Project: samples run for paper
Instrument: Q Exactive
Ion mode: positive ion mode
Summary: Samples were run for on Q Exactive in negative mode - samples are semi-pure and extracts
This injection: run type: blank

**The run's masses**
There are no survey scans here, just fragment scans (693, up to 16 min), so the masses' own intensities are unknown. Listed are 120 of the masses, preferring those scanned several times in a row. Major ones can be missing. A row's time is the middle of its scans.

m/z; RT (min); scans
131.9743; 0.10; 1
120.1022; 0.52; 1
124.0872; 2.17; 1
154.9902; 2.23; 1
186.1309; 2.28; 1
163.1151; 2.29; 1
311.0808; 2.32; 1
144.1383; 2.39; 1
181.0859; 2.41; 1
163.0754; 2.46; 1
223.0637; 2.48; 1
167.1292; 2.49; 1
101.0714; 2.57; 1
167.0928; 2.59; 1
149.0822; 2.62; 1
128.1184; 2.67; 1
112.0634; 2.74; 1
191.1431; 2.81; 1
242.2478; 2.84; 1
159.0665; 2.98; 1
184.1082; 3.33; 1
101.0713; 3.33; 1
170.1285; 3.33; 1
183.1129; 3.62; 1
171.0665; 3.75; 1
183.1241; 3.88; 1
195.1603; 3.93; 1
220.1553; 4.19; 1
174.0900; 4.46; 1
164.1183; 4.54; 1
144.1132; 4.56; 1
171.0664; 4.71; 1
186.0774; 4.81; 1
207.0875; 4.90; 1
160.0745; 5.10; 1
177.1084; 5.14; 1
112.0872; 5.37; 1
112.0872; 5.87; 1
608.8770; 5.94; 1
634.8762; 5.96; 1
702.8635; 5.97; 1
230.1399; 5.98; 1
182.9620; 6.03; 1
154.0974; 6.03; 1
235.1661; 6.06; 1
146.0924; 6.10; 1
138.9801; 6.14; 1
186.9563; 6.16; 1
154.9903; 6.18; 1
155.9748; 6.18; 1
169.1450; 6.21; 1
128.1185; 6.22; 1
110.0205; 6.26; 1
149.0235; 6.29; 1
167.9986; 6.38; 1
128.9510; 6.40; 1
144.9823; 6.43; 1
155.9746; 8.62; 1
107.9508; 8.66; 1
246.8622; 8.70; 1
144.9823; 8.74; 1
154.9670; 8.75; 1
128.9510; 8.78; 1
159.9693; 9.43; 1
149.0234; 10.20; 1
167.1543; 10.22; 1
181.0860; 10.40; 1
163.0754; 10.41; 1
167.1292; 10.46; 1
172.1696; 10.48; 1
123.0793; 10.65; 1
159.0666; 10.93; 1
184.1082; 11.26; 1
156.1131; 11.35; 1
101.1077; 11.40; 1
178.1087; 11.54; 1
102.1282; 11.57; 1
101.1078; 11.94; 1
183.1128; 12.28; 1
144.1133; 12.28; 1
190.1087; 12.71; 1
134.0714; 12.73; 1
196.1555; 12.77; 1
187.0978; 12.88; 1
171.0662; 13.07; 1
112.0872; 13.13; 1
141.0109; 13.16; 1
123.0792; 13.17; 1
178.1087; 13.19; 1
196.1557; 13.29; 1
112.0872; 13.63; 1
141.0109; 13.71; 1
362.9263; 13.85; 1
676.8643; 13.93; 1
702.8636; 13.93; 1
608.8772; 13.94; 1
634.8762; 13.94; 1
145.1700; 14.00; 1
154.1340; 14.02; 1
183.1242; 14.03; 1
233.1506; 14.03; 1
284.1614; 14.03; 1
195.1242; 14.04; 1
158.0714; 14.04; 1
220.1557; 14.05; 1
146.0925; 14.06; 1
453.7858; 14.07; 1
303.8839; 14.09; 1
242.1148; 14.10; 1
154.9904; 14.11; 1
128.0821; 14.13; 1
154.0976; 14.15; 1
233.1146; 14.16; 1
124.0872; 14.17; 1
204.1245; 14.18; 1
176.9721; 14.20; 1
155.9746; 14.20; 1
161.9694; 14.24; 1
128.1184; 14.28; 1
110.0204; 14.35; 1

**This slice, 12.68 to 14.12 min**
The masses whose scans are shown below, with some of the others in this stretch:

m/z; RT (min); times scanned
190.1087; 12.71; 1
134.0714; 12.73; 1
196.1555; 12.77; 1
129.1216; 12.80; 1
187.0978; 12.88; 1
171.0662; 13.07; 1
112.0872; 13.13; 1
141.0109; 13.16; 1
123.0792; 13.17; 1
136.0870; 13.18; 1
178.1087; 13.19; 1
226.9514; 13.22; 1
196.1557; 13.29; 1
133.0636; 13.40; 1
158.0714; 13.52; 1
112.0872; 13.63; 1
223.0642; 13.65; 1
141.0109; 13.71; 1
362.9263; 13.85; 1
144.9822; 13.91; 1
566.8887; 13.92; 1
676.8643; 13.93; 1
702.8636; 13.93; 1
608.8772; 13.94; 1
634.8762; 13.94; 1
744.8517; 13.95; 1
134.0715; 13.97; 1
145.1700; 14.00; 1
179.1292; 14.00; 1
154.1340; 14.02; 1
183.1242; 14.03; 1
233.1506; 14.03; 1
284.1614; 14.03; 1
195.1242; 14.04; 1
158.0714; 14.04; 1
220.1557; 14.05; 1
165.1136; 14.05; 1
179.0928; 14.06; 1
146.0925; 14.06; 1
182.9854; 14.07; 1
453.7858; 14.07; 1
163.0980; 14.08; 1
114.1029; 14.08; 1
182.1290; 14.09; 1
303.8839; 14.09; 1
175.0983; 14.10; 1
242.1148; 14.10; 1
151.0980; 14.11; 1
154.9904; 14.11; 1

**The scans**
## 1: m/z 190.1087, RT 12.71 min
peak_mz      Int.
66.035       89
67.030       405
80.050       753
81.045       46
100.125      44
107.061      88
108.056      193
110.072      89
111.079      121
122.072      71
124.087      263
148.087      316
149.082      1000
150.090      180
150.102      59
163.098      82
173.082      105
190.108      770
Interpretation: Assigned product ions: 149.082 C7H9N4+, 80.050 C5H6N+, 67.030 C3H3N2+. The ion is C9H12N5+. (p = 0.99)

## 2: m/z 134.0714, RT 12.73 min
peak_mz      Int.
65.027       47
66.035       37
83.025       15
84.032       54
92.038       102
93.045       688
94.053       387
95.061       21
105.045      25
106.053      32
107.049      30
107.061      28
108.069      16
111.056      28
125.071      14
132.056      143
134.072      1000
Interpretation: Fragments: 107.061 C6H7N2+, 93.045 C5H5N2+, 66.035 C4H4N+. The ion is C7H8N3+. (p = 1.00)

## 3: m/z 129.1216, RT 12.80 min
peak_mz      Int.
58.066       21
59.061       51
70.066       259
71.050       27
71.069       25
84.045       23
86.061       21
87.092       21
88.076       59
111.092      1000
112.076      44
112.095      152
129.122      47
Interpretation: The ion is C6H14N3+. The selected precursor is its M+1 isotope peak. (p = 0.96)

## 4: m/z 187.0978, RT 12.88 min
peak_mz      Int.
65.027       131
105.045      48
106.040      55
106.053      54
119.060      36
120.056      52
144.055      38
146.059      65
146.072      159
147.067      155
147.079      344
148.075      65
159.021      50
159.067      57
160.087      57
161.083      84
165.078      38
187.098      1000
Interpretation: Losses from the precursor: HCN to 160.087, C2H4 to 159.067. Fragments: 161.083 C8H9N4+, 160.087 C9H10N3+, 159.067 C8H7N4+, 147.067 C7H7N4+, 146.072 C8H8N3+, 106.040 C5H4N3+. Best ion formula, uncertain: C10H11N4+. (p = 0.65)

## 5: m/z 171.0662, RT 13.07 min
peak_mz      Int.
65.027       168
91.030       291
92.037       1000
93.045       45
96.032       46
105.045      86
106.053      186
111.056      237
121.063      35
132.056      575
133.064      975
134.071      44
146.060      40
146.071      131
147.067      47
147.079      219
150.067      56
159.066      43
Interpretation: Ranked ion formulas (unconfirmed): C9H7N4+ 0.39.

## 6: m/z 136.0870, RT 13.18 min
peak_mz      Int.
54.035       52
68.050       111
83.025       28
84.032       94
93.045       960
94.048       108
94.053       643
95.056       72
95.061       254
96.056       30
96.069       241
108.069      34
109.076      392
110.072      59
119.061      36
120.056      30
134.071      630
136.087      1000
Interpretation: Losses from the precursor: HCN to 109.076. Assigned ions: 109.076 C6H9N2+, 95.061 C5H7N2+, 93.045 C5H5N2+, 68.050 C4H6N+. C7H10N3+; most likely C7H9N3 as [M+H]+. No structure assigned. (p = 0.73)

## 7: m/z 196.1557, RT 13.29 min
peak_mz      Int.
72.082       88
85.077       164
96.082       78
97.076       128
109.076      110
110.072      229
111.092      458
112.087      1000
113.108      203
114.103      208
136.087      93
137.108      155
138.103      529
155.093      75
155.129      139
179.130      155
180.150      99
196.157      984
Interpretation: Assigned product ions: 138.103 C7H12N3+, 112.087 C5H10N3+, 111.092 C6H11N2+, 110.072 C5H8N3+. Best ion formula, uncertain: C9H18N5+. (p = 0.73)

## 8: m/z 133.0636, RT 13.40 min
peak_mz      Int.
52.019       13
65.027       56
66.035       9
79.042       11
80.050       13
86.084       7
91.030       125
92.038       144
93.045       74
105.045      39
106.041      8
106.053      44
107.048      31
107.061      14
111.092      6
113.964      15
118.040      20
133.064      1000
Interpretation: Losses from the precursor: HCN to 106.053. Fragments with one fitting formula: 66.035 C4H4N+.

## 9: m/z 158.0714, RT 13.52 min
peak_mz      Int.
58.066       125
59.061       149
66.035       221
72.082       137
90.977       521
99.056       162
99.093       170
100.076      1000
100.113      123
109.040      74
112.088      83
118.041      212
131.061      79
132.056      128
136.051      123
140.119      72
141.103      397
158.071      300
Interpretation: Fragments with one fitting formula: 99.056 C4H7N2O+, 66.035 C4H4N+.

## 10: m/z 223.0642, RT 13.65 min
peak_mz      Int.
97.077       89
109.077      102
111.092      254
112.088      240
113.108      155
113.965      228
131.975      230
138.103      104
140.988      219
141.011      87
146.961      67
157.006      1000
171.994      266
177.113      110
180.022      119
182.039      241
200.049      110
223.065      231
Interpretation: Reads as iron adduct ion (FeC8H18NONa+). (p = 0.91)

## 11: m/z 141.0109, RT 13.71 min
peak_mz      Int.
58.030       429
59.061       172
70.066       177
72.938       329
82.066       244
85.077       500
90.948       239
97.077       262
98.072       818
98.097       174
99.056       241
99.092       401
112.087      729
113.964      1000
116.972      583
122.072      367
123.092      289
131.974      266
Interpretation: No annotation.

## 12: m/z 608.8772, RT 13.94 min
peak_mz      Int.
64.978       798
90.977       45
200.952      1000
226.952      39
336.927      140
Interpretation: Reads as inorganic or metal-containing ion. (p = 0.80)

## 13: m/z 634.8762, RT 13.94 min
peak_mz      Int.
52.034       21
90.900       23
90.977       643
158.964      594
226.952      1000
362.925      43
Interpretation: Reads as salt cluster ion. (p = 0.80)

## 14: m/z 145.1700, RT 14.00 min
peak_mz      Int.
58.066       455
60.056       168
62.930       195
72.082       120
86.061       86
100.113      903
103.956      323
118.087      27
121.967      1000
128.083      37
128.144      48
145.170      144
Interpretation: Losses from the precursor: C2H7N to 100.113. Peaks explained: 100.113 C6H14N+, 72.082 C4H10N+, 58.066 C3H8N+. C8H21N2+; most likely C8H20N2 as [M+H]+. No structure assigned. Much of the strong signal is not assigned to this ion.

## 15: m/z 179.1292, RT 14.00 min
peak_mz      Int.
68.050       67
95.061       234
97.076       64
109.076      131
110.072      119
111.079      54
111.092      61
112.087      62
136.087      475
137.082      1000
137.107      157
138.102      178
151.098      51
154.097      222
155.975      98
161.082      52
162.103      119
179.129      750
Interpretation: Losses from the precursor: NH3 to 162.103, C3H6 to 137.082. Best ion formula, uncertain: C9H15N4+. This spectrum alone may not be enough to confirm it. (p = 0.54)

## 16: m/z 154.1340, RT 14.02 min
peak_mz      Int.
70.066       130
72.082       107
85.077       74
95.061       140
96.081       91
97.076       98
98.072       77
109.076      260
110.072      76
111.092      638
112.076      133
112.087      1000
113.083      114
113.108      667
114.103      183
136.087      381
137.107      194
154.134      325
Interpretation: Assigned product ions: 113.108 C6H13N2+, 112.087 C5H10N3+. The ion is C8H16N3+. (p = 1.00)

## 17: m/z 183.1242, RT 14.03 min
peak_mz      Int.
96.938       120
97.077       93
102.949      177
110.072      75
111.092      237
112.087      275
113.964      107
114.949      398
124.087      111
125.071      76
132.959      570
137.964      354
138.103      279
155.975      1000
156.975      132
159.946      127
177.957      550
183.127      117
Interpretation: Losses from the precursor: CH3NO to 138.103. Best ion formula, uncertain: C8H15N4O+. This ion alone may not settle the call. Much of the strong signal is not assigned to this ion.

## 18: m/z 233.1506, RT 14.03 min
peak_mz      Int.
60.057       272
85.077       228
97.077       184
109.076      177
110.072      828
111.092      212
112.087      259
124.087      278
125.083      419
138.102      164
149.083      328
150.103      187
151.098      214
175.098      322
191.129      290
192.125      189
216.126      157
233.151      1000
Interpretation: Losses from the precursor: NH3 to 216.126. Fragments: 149.083 C7H9N4+, 125.083 C5H9N4+, 110.072 C5H8N3+. C11H17N6+; most likely C11H16N6 as [M+H]+. No structure assigned. (p = 0.81)

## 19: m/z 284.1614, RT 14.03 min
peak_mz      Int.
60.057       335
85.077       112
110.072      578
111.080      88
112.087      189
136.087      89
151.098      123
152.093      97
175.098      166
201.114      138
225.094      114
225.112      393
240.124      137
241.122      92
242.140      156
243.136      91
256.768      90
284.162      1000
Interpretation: Fragments with one fitting formula: 85.077 C4H9N2+. Ranked ion formulas (unconfirmed): C13H22N3O4+ 0.34.

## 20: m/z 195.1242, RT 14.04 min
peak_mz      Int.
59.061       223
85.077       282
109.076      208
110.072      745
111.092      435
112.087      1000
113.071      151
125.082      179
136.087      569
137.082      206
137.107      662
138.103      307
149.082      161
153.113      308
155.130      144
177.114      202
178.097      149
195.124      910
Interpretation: Fragments: 137.107 C8H13N2+, 136.087 C7H10N3+, 112.087 C5H10N3+, 110.072 C5H8N3+. Best ion formula, uncertain: C9H15N4O+. (p = 0.62)

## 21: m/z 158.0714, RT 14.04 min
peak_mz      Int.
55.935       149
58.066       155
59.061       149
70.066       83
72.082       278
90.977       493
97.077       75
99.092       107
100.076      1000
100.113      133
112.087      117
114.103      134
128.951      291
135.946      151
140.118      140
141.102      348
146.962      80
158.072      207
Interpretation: Best ion formula, uncertain: C9H8N3+. This ion alone may not settle the call. Much of the strong signal is not assigned to this ion.

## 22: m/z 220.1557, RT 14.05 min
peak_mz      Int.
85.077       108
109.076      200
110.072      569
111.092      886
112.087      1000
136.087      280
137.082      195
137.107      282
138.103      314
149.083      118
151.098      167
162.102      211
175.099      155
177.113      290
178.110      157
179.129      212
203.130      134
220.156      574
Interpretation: Losses from the precursor: NH3 to 203.130, C3H6 to 178.110, C2H7N to 175.099. Ranked ion formulas (unconfirmed): C11H18N5+ 0.76. Assuming C11H18N5+: fragment formulas: 112.087 C5H10N3+, 111.092 C6H11N2+.

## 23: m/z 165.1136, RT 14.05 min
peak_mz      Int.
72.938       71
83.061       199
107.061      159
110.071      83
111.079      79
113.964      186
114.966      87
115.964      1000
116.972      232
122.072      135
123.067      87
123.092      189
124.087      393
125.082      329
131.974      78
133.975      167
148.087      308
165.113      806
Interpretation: Losses from the precursor: NH3 to 148.087. Assigned ions: 148.087 C8H10N3+, 125.082 C5H9N4+, 124.087 C6H10N3+. Best ion formula, uncertain: C8H13N4+. (p = 0.85)

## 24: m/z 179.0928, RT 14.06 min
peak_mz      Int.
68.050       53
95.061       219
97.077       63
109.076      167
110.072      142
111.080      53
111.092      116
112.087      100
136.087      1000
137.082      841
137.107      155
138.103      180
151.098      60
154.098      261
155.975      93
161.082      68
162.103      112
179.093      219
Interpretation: Losses from the precursor: C2H2O to 137.082, HNCO to 136.087. C8H11N4O+; most likely C8H10N4O as [M+H]+. No structure assigned. (p = 0.83)

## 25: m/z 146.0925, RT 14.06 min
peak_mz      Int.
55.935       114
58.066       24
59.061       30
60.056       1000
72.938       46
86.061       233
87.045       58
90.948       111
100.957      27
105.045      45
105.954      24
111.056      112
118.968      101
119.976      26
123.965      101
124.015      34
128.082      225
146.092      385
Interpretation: Assigned ions: 128.082 C5H10N3O+, 111.056 C5H7N2O+, 87.045 C4H7O2+, 86.061 C4H8NO+. C5H12N3O2+; most likely C5H11N3O2 as [M+H]+. No structure assigned. (p = 0.97)

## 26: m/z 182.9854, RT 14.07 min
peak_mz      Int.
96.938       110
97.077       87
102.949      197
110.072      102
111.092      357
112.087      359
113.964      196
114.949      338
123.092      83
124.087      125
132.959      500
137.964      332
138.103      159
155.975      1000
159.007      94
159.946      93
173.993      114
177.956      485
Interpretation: Reads as inorganic or metal-containing ion. (p = 0.80)

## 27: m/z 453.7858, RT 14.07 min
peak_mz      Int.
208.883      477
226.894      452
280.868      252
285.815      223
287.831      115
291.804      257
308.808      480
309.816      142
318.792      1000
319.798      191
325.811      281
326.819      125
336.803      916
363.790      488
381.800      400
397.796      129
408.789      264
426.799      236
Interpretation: Reads as inorganic or metal-containing ion. (p = 0.80)

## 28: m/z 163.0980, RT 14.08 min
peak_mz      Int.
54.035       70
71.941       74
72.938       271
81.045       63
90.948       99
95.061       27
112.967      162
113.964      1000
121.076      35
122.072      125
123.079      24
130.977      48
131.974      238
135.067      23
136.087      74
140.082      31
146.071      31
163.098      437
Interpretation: Fragments: 136.087 C7H10N3+, 122.072 C6H8N3+. C8H11N4+; most likely C8H10N4 as [M+H]+. No structure assigned. Much of the strong signal is not assigned to this ion.

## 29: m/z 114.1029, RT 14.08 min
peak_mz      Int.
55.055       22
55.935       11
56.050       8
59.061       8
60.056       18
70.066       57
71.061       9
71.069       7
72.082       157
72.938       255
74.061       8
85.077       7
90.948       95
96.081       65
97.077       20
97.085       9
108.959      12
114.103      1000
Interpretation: Peaks explained: 72.082 C4H10N+, 70.066 C4H8N+, 55.055 C4H7+. Best ion formula, uncertain: C5H12N3+.

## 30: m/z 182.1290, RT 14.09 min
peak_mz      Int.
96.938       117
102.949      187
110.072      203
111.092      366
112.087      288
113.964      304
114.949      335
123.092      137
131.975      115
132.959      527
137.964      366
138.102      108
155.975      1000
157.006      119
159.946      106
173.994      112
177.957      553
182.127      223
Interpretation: Not annotated.

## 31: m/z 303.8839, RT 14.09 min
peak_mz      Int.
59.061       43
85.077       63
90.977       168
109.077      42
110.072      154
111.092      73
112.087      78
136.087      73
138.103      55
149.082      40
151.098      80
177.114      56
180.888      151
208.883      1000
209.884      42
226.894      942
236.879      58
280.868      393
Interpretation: Reads as inorganic or metal-containing ion. (p = 0.80)

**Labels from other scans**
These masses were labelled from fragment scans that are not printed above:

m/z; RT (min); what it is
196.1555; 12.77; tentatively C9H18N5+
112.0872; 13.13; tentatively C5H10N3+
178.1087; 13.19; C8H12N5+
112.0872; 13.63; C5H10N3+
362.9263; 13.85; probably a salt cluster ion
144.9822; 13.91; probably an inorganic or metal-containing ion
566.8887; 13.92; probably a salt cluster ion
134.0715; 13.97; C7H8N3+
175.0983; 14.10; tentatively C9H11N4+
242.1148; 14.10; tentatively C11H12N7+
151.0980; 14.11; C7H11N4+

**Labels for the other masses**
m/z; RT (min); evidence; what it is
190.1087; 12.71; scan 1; C9H12N5+
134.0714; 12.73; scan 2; C7H8N3+
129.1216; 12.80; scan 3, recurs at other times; perhaps an isotope peak of C6H14N3+ (perhaps background, or a peak's tail)
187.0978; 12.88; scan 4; tentatively C10H11N4+
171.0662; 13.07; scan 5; unknown
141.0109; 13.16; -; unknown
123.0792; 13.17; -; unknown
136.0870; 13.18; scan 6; probably C7H9N3 [M+H]+
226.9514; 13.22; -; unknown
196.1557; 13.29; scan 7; tentatively C9H18N5+
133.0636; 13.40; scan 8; unknown
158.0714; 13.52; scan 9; unknown
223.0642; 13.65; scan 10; probably an iron adduct ion
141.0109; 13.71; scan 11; unknown
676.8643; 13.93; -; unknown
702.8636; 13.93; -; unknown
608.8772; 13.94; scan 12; probably an inorganic or metal-containing ion
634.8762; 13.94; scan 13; probably a salt cluster ion
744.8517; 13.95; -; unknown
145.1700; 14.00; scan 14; probably C8H20N2 [M+H]+ (the spectrum may be mixed)
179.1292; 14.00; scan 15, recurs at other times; tentatively C9H15N4+ (perhaps background, or a peak's tail)
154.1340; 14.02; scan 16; C8H16N3+
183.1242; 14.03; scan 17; tentatively C8H15N4O+ (the spectrum may be mixed)
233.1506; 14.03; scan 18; probably C11H16N6 [M+H]+
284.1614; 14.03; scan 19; unknown
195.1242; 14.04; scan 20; tentatively C9H15N4O+
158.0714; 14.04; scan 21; tentatively C9H8N3+ (the spectrum may be mixed)
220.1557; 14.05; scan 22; unknown
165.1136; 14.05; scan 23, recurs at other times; tentatively C8H13N4+ (perhaps background, or a peak's tail)
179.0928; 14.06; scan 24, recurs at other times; probably C8H10N4O [M+H]+ (perhaps background, or a peak's tail)
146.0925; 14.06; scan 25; probably C5H11N3O2 [M+H]+
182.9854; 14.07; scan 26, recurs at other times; probably an inorganic or metal-containing ion (perhaps background, or a peak's tail)
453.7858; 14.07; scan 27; probably an inorganic or metal-containing ion
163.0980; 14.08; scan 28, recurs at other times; probably C8H10N4 [M+H]+ (the spectrum may be mixed) (perhaps background, or a peak's tail)
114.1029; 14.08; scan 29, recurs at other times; tentatively C5H12N3+ (perhaps background, or a peak's tail)
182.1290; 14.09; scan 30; unknown
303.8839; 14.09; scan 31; probably an inorganic or metal-containing ion
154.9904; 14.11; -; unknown